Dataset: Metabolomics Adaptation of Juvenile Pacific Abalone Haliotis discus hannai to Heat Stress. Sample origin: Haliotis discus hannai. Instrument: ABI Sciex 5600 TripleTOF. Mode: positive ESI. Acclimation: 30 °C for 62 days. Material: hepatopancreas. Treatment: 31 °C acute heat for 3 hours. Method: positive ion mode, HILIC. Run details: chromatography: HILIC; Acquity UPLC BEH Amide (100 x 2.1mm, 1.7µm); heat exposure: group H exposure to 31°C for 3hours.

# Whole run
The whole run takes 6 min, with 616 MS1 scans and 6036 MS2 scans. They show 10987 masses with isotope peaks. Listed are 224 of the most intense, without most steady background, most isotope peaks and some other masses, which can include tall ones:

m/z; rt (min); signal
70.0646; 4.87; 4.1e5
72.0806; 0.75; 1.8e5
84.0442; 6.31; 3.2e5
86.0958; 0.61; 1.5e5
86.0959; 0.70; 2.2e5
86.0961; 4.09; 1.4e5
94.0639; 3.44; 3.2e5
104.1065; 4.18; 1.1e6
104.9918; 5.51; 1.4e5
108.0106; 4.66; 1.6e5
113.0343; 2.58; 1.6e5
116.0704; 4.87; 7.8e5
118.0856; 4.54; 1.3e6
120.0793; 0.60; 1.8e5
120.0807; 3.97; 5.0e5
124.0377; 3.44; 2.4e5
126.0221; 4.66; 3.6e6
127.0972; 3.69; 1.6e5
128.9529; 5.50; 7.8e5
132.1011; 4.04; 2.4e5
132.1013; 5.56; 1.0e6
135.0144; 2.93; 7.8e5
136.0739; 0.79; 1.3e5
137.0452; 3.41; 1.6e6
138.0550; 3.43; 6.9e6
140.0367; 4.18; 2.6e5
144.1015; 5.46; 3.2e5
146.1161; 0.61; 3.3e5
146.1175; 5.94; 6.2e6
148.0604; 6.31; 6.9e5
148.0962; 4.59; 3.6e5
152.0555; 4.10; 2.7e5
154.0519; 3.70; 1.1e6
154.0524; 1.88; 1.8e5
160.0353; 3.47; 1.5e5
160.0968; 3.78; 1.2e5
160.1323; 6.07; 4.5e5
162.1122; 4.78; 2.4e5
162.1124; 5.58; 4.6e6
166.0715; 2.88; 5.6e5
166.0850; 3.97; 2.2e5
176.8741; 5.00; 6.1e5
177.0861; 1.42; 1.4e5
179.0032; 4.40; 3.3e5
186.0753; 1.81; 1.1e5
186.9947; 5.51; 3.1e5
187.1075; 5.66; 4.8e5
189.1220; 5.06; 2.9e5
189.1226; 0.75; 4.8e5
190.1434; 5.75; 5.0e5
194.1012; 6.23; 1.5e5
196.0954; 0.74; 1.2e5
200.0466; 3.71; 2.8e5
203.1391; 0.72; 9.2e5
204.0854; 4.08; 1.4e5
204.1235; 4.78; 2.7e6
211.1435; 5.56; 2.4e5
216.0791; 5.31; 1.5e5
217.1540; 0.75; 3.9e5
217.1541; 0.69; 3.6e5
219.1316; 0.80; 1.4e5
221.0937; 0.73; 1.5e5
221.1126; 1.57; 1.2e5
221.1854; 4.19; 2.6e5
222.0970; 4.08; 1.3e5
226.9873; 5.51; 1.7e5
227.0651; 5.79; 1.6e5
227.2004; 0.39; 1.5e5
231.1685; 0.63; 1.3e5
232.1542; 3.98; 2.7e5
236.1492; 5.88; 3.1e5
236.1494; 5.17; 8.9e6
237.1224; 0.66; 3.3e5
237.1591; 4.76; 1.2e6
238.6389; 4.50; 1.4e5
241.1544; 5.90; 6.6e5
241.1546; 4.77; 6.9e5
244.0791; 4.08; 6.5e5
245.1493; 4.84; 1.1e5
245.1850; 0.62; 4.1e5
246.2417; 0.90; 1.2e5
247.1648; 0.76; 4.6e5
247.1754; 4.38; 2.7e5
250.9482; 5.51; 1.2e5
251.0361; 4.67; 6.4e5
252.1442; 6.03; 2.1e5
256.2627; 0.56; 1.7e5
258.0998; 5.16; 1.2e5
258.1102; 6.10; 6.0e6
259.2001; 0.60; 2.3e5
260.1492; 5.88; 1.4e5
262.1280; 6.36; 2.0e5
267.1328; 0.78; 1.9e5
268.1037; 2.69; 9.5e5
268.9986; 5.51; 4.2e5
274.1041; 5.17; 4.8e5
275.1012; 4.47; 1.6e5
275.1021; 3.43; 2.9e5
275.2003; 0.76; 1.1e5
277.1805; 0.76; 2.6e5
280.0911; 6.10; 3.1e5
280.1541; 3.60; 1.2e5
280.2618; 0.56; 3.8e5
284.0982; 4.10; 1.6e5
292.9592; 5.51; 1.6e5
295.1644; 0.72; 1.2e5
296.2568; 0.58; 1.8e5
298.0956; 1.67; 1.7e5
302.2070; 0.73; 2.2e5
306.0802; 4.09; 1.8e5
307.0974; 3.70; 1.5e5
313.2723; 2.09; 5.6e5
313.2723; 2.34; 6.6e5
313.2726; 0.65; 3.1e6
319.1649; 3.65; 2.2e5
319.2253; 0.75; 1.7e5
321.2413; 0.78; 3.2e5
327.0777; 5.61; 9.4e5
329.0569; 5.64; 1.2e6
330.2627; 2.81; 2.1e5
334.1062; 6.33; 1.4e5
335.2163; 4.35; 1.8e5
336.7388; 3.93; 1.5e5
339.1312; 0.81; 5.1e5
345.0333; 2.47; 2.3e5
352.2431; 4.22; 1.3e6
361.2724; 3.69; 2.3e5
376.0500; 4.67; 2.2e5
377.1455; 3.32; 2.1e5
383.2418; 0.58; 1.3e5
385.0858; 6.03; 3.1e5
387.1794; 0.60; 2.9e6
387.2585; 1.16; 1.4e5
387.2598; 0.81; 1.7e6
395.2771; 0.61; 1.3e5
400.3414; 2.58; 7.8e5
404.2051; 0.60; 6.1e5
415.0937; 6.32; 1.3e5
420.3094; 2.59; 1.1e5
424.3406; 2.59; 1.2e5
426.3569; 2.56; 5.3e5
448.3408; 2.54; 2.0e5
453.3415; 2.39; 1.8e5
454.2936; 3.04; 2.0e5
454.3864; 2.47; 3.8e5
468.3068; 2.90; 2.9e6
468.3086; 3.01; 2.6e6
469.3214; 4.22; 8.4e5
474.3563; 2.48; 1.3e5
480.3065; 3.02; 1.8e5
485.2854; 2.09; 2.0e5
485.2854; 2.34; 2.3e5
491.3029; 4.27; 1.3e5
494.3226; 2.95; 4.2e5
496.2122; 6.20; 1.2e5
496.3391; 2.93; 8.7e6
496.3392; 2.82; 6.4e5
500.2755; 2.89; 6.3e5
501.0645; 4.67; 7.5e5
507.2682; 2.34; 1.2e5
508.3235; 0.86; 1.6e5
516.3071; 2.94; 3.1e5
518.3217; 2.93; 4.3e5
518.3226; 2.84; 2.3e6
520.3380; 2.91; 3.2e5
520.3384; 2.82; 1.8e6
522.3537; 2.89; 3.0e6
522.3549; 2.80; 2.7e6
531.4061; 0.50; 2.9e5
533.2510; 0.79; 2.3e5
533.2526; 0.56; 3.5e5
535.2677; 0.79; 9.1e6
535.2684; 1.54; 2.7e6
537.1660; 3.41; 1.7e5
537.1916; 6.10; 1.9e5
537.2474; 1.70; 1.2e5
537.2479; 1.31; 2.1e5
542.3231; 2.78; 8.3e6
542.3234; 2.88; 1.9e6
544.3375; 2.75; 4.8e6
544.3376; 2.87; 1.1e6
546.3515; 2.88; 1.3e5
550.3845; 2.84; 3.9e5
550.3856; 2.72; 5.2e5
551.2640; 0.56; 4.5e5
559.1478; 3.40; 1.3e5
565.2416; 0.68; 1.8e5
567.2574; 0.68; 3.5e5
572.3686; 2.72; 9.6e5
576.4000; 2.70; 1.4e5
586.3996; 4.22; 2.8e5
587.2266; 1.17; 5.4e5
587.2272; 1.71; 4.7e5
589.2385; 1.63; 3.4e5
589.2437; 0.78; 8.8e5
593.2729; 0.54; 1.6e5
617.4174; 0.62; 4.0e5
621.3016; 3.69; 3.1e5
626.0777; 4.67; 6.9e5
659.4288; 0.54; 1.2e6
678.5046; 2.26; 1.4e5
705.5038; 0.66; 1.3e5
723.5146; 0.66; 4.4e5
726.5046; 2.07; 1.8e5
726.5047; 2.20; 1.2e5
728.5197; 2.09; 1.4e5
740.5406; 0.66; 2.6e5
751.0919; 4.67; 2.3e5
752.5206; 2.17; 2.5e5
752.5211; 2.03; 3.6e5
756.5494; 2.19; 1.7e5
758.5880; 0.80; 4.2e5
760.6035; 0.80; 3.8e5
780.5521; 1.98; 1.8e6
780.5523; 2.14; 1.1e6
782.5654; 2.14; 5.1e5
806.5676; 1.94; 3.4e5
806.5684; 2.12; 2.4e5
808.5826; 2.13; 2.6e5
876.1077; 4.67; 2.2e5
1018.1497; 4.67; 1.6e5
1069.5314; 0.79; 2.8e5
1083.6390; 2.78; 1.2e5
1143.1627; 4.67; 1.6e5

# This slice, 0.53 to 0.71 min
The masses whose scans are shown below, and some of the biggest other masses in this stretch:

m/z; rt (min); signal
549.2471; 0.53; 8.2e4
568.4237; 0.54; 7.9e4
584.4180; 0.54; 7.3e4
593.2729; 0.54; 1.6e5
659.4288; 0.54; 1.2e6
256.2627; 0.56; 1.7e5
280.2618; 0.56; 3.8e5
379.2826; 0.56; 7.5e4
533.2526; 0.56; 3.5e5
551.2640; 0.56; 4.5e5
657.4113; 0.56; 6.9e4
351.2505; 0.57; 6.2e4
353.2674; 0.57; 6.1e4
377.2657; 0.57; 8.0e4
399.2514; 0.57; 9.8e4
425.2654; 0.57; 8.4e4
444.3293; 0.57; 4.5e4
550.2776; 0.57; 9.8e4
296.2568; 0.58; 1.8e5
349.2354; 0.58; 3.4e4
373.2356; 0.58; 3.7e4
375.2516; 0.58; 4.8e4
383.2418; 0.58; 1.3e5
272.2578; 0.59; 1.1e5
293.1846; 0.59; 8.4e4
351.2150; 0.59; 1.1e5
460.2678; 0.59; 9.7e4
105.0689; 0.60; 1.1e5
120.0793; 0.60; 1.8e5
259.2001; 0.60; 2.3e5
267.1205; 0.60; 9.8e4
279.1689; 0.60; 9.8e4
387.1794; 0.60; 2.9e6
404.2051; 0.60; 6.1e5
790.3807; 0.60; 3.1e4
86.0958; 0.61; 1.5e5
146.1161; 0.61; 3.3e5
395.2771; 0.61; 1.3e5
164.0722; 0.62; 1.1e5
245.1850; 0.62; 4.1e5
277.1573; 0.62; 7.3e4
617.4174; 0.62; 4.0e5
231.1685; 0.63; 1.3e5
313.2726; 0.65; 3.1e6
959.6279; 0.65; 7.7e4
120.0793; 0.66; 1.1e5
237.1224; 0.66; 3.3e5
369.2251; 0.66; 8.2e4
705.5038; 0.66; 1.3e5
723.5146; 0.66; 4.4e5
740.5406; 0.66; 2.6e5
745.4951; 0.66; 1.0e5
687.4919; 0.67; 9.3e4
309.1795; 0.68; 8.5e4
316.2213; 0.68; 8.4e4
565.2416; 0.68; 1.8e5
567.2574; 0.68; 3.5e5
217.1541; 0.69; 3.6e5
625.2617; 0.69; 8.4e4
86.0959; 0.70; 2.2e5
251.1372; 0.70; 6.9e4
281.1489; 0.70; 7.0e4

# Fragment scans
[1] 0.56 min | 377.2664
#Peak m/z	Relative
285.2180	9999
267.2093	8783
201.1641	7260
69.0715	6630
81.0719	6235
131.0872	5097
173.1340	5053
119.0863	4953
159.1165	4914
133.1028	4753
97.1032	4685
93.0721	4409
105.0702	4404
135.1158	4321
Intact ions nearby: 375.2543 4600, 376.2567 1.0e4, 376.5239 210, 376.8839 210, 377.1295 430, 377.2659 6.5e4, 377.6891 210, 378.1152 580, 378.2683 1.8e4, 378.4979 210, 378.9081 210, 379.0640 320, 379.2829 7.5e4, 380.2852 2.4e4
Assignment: Ion formula probably C23H37O4+.
Peak formulas, by exact mass:
  69.0715: C5H9+
  81.0719: C6H9+
  93.0721: C7H9+
  97.1032: C7H13+
  105.0702: C8H9+
  119.0863: C9H11+
  131.0872: C10H11+
  133.1028: C10H13+
  173.1340: C13H17+
  201.1641: C15H21+

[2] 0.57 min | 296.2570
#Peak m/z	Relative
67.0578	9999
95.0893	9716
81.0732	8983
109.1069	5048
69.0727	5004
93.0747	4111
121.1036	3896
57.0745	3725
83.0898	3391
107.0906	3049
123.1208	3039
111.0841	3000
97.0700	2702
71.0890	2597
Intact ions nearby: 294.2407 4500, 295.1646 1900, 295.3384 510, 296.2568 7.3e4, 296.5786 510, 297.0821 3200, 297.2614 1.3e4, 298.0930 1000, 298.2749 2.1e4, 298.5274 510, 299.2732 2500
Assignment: Ion formula probably C18H34NO2+. This spectrum alone may not be enough to confirm it. Some main peaks are unassigned, so the spectrum may be mixed.

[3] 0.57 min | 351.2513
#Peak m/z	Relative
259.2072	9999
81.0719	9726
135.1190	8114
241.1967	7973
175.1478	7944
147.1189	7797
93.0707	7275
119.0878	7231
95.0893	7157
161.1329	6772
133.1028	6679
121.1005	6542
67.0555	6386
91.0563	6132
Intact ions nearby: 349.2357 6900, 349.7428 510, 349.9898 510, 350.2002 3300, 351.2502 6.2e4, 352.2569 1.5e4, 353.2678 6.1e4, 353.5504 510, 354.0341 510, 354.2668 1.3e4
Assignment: Ion formula C21H35O4+; adduct and structure open.
Peak formulas, by exact mass:
  67.0555: C5H7+
  81.0719: C6H9+
  91.0563: C7H7+
  93.0707: C7H9+
  119.0878: C9H11+
  121.1005: C9H13+
  133.1028: C10H13+
  135.1190: C10H15+
  147.1189: C11H15+
  161.1329: C12H17+
  241.1967: C18H25+
  259.2072: C18H27O+ loss of C3H8O3

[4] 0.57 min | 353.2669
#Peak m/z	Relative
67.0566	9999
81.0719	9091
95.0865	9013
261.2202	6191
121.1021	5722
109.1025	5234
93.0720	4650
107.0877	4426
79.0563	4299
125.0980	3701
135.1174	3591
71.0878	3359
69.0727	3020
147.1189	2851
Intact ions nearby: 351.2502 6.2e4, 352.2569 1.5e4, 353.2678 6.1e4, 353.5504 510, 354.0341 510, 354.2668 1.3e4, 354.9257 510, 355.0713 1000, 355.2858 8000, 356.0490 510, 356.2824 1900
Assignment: Ion formula C21H37O4+; adduct and structure open. Class: Fatty Acyls.
Peak formulas, by exact mass:
  79.0563: C6H7+
  81.0719: C6H9+
  93.0720: C7H9+
  95.0865: C7H11+
  107.0877: C8H11+
  109.1025: C8H13+
  121.1021: C9H13+
  125.0980: C8H13O+
  135.1174: C10H15+
  147.1189: C11H15+

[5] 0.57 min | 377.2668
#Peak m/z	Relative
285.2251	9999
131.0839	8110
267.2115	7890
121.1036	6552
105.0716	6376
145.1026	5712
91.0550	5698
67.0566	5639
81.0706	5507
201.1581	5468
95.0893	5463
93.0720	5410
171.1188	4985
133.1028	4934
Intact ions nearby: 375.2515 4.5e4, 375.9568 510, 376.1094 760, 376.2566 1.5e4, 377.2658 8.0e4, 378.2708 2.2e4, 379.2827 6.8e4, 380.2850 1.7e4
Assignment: By mass alone: 171.1188 C13H15+, 145.1026 C11H13+, 133.1028 C10H13+, 121.1036 C9H13+, 105.0716 C8H9+, 93.0720 C7H9+, 91.0550 C7H7+, 81.0706 C6H9+. Possible markers: 91.0550 (benzyl or tropylium).

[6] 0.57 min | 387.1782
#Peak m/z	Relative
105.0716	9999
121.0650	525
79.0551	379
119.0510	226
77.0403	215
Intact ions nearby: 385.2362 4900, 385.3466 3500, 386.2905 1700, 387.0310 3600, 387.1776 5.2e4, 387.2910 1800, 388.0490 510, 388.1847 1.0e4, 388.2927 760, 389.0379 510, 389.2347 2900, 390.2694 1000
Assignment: Ion formula probably C22H27O6+.
Possible structures for C22H26O6 [M+H]+ (probability):
  Cc1ccc(C2OC3COC(c4ccc(C)cc4)OC3C(C(O)CO)O2)cc1 (49%)
  not listed (51%)
Peak formulas, by exact mass:
  105.0716: C8H9+
  121.0650: C8H9O+

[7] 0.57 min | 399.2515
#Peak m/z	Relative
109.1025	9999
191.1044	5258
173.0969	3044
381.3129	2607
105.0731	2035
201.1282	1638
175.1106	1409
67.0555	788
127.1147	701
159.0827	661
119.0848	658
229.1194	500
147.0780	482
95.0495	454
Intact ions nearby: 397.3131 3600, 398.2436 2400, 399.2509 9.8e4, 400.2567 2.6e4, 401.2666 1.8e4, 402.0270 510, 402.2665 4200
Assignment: Ion formula probably C23H36NaO4+. Another ion of the same compound would help confirm this.
Peak formulas, by exact mass:
  67.0555: C5H7+
  95.0495: C6H7O+
  109.1025: C8H13+
  147.0780: C8H12NaO+
  159.0827: C11H11O+
  173.0969: C12H13O+
  175.1106: C10H16NaO+
  191.1044: C10H16NaO2+

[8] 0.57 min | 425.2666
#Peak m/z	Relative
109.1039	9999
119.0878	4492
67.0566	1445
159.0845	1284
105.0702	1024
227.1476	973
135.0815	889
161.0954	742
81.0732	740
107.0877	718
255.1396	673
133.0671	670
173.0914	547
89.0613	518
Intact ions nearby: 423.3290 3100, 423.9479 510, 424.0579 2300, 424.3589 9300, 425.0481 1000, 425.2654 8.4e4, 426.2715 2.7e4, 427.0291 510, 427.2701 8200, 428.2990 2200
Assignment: By mass alone: 107.0877 C8H11+, 89.0613 C4H9O2+.

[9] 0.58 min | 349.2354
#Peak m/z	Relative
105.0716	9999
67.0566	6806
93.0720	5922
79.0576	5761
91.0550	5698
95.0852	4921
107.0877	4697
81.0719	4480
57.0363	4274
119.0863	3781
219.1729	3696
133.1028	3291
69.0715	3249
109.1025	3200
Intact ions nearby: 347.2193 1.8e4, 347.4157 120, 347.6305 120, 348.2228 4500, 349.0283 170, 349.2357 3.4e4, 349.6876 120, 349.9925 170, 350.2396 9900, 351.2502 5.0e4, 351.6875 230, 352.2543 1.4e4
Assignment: Ion formula C21H33O4+; adduct and structure open.
Peak formulas, by exact mass:
  69.0715: C5H9+
  81.0719: C6H9+
  91.0550: C7H7+
  93.0720: C7H9+
  95.0852: C7H11+
  105.0716: C8H9+
  107.0877: C8H11+
  109.1025: C8H13+
  119.0863: C9H11+
  133.1028: C10H13+

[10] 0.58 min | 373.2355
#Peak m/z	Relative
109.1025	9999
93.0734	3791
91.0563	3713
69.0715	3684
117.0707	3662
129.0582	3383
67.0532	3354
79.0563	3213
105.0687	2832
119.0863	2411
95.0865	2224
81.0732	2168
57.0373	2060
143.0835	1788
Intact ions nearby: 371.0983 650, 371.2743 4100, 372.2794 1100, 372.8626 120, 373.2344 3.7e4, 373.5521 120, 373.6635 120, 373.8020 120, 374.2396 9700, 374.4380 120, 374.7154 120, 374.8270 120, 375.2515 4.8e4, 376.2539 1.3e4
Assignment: A weak lead: MG 18:4, C21H34O4, [M+Na]+. Another ion of the same compound would help confirm this.
Peak formulas, by exact mass:
  69.0715: C5H9+
  79.0563: C6H7+
  91.0563: C7H7+
  95.0865: C7H11+
  109.1025: C8H13+
  117.0707: C9H9+
  119.0863: C9H11+

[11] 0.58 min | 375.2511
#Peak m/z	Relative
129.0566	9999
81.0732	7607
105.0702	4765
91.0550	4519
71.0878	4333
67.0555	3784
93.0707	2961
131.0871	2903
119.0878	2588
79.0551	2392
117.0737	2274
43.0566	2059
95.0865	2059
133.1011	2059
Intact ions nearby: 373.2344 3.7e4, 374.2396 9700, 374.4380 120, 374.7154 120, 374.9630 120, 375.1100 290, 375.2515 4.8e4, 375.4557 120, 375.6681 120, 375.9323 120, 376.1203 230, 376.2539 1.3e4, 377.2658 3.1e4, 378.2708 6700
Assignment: A weak lead: MG 18:3, C21H36O4, [M+Na]+. Another ion of the same compound would help confirm this.
Peak formulas, by exact mass:
  67.0555: C5H7+
  79.0551: C6H7+
  91.0550: C7H7+
  93.0707: C7H9+
  95.0865: C7H11+
  105.0702: C8H9+
  119.0878: C9H11+
  129.0566: C6H9O3+
  131.0871: C10H11+

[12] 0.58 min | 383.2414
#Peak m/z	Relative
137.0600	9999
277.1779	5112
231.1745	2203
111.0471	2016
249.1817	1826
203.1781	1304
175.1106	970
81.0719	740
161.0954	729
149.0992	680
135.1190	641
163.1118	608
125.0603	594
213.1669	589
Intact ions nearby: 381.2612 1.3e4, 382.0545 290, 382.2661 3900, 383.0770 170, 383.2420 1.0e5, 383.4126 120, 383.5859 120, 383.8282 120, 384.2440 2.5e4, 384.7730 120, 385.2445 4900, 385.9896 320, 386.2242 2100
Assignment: Ion formula probably C21H35O6+. This spectrum alone may not be enough to confirm it.
Peak formulas, by exact mass:
  81.0719: C6H9+
  125.0603: C7H9O2+
  135.1190: C10H15+
  137.0600: C8H9O2+
  163.1118: C11H15O+
  231.1745: C16H23O+

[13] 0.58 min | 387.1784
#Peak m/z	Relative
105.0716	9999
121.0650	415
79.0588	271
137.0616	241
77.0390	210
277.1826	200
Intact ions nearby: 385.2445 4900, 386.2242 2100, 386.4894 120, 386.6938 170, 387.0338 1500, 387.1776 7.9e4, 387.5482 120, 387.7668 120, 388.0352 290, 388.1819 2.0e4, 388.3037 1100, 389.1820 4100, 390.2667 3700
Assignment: Ion formula probably C22H27O6+.
Possible structures for C22H26O6 [M+H]+ (probability):
  Cc1ccc(C2OC3COC(c4ccc(C)cc4)OC3C(C(O)CO)O2)cc1 (49%)
  not listed (51%)
Peak formulas, by exact mass:
  105.0716: C8H9+
  121.0650: C8H9O+

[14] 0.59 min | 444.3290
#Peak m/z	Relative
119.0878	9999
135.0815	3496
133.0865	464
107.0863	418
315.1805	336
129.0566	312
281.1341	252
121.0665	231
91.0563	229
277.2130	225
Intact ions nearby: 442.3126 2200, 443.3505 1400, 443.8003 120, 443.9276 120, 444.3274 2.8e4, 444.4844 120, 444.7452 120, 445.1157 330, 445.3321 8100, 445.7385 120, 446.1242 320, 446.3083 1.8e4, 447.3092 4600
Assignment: Candidate ion formulas, none certain: C24H46NO6+ 0.63. Under C24H46NO6+: assigned product ions: 135.0815 C9H11O+, 119.0878 C9H11+, 107.0863 C8H11+.

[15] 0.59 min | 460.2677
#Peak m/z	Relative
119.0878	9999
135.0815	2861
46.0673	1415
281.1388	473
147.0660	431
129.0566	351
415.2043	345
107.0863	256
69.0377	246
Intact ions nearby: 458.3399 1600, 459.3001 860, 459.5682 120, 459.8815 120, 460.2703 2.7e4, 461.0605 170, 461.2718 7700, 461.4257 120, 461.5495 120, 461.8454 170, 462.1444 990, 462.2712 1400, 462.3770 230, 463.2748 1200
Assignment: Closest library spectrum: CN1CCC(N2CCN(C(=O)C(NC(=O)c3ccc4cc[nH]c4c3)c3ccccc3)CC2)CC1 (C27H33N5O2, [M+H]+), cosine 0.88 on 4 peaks; too weak to name it. Candidate ion formulas, none certain: C26H38NO6+ 0.45.

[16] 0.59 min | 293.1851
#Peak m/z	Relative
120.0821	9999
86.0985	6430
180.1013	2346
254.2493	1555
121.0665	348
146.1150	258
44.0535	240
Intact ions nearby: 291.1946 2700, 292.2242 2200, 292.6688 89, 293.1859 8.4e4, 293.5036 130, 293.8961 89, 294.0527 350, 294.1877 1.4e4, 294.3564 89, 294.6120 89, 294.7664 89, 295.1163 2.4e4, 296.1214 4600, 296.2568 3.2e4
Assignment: C16H25N2O3+; most likely C16H24N2O3 as [M+H]+. No structure assigned. Class: Carboxylic acids and derivatives.
Possible structures for C16H24N2O3 [M+H]+ (probability):
  COC(=O)C(CC(C)C)NC(=O)C(N)Cc1ccccc1 (46%)
  COC(=O)C(Cc1ccccc1)NC(=O)C(N)CC(C)C (7%)
  CCC(C)C(NC(=O)C(N)Cc1ccccc1)C(=O)OC (in silico) (3%)
  not listed (44%)
Peak formulas, by exact mass:
  86.0985: C5H12N+
  120.0821: C8H10N+

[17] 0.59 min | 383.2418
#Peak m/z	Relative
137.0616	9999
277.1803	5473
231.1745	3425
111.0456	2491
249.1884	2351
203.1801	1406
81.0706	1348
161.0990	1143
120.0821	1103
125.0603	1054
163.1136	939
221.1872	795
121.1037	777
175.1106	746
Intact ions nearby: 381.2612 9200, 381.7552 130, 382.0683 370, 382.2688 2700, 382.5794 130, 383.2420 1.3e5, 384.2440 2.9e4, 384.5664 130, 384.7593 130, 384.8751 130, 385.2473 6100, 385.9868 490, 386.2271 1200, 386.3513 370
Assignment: Precursor loses C6H12O6 to 203.1801. By mass alone: 121.1037 C9H13+, 120.0821 C8H10N+, 81.0706 C6H9+.

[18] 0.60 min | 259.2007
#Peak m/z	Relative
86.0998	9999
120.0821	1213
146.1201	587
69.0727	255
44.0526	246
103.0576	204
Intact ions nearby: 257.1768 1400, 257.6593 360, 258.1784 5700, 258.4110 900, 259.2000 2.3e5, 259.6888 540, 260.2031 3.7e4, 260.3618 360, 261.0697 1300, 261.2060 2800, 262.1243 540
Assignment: Unassigned.

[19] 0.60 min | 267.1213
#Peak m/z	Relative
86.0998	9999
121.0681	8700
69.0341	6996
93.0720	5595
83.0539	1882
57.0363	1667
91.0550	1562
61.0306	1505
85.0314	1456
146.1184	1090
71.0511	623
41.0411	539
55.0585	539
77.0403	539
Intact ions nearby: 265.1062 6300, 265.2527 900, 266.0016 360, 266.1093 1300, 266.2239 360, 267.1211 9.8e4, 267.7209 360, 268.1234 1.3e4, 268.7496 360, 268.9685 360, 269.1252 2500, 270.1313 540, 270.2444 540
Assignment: By mass alone: 93.0720 C7H9+, 91.0550 C7H7+, 71.0511 C4H7O+. Possible markers: 91.0550 (benzyl or tropylium).

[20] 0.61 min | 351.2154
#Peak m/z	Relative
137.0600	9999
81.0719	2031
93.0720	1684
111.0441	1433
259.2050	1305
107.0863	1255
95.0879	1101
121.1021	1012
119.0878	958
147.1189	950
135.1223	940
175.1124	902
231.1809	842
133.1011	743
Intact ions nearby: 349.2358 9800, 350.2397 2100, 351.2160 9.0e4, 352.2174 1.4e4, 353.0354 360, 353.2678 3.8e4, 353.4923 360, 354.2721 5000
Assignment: Ion formula probably C20H31O5+. A better scan would help confirm this.
Peak formulas, by exact mass:
  81.0719: C6H9+
  93.0720: C7H9+
  107.0863: C8H11+
  111.0441: C6H7O2+
  119.0878: C9H11+
  121.1021: C9H13+
  133.1011: C10H13+
  137.0600: C8H9O2+
  147.1189: C11H15+
  175.1124: C12H15O+

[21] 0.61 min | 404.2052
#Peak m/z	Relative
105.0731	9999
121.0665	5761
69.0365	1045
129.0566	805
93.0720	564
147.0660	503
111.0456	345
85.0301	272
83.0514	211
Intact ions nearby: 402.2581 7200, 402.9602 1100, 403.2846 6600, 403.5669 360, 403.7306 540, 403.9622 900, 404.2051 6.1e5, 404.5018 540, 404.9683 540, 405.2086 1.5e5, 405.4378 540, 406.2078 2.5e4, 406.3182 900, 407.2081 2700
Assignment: Elutes with scan 6, and the two masses fit one molecule, C22H26O6, as [M+H]+ there and [M+NH4]+ here. The ion is then C22H30NO6+.

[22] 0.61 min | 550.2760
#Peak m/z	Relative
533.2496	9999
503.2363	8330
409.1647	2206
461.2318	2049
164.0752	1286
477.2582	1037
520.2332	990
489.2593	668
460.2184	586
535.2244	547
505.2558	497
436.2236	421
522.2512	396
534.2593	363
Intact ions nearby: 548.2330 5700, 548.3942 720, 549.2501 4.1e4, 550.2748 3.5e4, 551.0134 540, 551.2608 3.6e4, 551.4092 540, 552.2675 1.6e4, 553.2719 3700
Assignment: Candidate ion formulas, none certain: C39H36NO2+ 0.08.

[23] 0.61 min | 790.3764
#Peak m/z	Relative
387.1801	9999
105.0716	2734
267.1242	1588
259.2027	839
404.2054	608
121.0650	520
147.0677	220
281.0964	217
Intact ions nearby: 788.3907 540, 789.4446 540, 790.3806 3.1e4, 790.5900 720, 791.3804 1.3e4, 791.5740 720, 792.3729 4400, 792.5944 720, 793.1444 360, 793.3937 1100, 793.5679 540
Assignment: Comes out with scan 21, and the two masses fit one molecule, C22H26O6, as [M+NH4]+ there and [2M+NH4]+ here. The ion is then C44H56NO12+.
Peak formulas, by exact mass:
  105.0716: C8H9+
  121.0650: C8H9O+
  267.1242: C14H19O5+
  404.2054: C29H26NO+

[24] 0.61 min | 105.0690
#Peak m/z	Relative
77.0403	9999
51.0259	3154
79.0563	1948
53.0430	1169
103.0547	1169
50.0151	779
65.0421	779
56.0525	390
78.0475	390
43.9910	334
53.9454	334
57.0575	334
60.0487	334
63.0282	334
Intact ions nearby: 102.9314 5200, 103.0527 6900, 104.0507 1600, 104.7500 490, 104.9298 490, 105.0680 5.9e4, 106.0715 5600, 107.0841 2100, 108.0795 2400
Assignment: Ion formula probably C8H9+. Possibly formed in the source.
Peak formulas, by exact mass:
  77.0403: C6H5+ loss of C2H4
  79.0563: C6H7+ loss of C2H2

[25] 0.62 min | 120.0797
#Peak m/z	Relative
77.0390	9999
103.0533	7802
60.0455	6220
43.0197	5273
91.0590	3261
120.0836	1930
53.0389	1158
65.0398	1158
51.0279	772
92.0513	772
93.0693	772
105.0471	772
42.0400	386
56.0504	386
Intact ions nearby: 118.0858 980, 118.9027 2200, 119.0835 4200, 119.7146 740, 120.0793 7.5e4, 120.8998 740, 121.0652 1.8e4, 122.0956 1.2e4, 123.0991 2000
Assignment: Ion formula C8H10N+; adduct and structure open. Possibly formed in the source.

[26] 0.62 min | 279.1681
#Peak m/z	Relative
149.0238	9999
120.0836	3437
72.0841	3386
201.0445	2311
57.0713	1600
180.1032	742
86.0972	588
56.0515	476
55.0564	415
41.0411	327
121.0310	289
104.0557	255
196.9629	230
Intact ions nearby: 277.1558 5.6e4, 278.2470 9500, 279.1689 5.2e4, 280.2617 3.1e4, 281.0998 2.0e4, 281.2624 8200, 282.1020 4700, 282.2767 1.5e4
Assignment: By mass alone: 86.0972 C5H12N+, 57.0713 C4H9+.

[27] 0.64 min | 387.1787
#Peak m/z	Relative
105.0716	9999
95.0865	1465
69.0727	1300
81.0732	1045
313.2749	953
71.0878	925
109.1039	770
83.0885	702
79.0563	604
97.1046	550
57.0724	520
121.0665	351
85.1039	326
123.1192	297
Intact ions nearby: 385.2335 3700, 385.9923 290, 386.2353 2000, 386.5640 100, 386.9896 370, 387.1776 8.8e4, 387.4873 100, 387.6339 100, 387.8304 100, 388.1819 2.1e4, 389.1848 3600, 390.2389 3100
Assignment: Comes out with scan 21, and the two masses fit one molecule, C22H26O6, as [M+NH4]+ there and [M+H]+ here. The ion is then C22H27O6+.
Possible structures for C22H26O6 [M+H]+ (probability):
  Cc1ccc(C2OC3COC(c4ccc(C)cc4)OC3C(C(O)CO)O2)cc1 (38%)
  not listed (62%)
Peak formulas, by exact mass:
  79.0563: C6H7+
  95.0865: C7H11+
  105.0716: C8H9+

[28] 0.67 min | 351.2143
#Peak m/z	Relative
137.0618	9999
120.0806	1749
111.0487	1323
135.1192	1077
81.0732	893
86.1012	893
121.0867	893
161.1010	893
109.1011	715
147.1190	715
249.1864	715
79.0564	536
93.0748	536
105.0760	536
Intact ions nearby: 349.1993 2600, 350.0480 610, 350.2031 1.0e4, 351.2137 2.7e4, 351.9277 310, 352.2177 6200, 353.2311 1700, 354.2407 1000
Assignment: Candidate ion formulas, none certain: C20H31O5+ 0.60. Under C20H31O5+: fragment formulas: 249.1864 C16H25O2+, 147.1190 C11H15+, 137.0618 C8H9O2+, 135.1192 C10H15+, 121.0867 C5H13O3+, 109.1011 C8H13+, 79.0564 C6H7+.

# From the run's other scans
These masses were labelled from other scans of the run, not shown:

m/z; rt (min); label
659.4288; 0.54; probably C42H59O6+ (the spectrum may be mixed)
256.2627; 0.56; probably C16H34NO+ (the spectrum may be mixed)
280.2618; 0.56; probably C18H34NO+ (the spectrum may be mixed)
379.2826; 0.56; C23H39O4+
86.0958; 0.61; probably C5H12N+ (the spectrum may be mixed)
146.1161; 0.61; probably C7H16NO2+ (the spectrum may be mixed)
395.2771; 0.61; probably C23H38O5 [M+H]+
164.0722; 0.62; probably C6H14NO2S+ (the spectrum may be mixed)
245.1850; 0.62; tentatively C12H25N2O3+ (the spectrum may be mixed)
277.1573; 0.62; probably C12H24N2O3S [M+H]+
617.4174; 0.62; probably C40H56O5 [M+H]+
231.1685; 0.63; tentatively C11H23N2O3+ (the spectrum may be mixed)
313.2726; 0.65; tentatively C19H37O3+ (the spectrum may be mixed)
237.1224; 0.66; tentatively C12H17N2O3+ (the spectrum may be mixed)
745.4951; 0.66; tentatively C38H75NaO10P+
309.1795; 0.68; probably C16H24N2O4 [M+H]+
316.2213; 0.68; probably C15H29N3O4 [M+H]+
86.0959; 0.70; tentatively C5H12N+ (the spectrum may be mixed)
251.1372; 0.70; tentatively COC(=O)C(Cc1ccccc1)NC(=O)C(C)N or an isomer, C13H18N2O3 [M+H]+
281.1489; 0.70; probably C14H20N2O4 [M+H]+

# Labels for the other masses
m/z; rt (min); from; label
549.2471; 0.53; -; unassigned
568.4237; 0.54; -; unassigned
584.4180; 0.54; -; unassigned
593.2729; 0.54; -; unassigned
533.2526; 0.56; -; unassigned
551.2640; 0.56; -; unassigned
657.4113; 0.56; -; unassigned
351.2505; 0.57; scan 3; C21H35O4+
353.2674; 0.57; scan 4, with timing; probably [M+H]+ of the molecule that gives 375.2516 (tentatively MG 18:3)
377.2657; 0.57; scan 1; tentatively C23H37O4+
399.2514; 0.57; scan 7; tentatively C23H36NaO4+
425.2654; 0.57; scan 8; unassigned
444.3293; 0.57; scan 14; unassigned
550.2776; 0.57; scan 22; unassigned
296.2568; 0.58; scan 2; tentatively C18H34NO2+ (the spectrum may be mixed)
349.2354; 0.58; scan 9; C21H33O4+
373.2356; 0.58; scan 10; tentatively MG 18:4, C21H34O4 [M+Na]+
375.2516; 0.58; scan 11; tentatively MG 18:3, C21H36O4 [M+Na]+
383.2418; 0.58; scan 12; tentatively C21H35O6+
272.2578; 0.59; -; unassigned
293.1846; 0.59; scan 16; probably C16H24N2O3 [M+H]+
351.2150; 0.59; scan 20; tentatively C20H31O5+
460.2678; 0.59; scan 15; unassigned
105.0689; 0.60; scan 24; tentatively C8H9+
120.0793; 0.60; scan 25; probably C8H10N+
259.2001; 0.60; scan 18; unassigned
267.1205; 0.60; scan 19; unassigned
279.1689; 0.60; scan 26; unassigned
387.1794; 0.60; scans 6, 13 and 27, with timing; probably [M+H]+ of the molecule that gives 404.2051 (C22H26O6)
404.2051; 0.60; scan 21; probably C22H26O6 [M+NH4]+ (the spectrum may be mixed)
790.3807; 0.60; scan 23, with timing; probably [2M+NH4]+ of the molecule that gives 404.2051 (C22H26O6)
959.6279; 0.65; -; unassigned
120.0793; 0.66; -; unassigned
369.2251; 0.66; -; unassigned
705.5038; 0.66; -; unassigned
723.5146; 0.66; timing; probably [M+H]+ of the molecule that gives 745.4951 (tentatively C38H75O10P)
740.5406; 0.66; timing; probably [M+NH4]+ of the molecule that gives 745.4951 (tentatively C38H75O10P)
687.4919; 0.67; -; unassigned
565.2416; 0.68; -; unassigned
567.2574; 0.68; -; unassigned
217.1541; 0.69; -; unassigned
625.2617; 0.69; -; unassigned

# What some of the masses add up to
- At 0.58 min, 2 masses probably come from one molecule, tentatively MG 18:3 (C21H36O4): 375.2516 [M+Na]+ and 353.2674 [M+H]+.
- At 0.60 min, 3 masses probably come from one molecule, C22H26O6: 404.2051 [M+NH4]+, 387.1794 [M+H]+ and 790.3807 [2M+NH4]+.
- At 0.66 min, 3 masses probably come from one molecule, C38H75O10P: 745.4951 [M+Na]+, 723.5146 [M+H]+ and 740.5406 [M+NH4]+.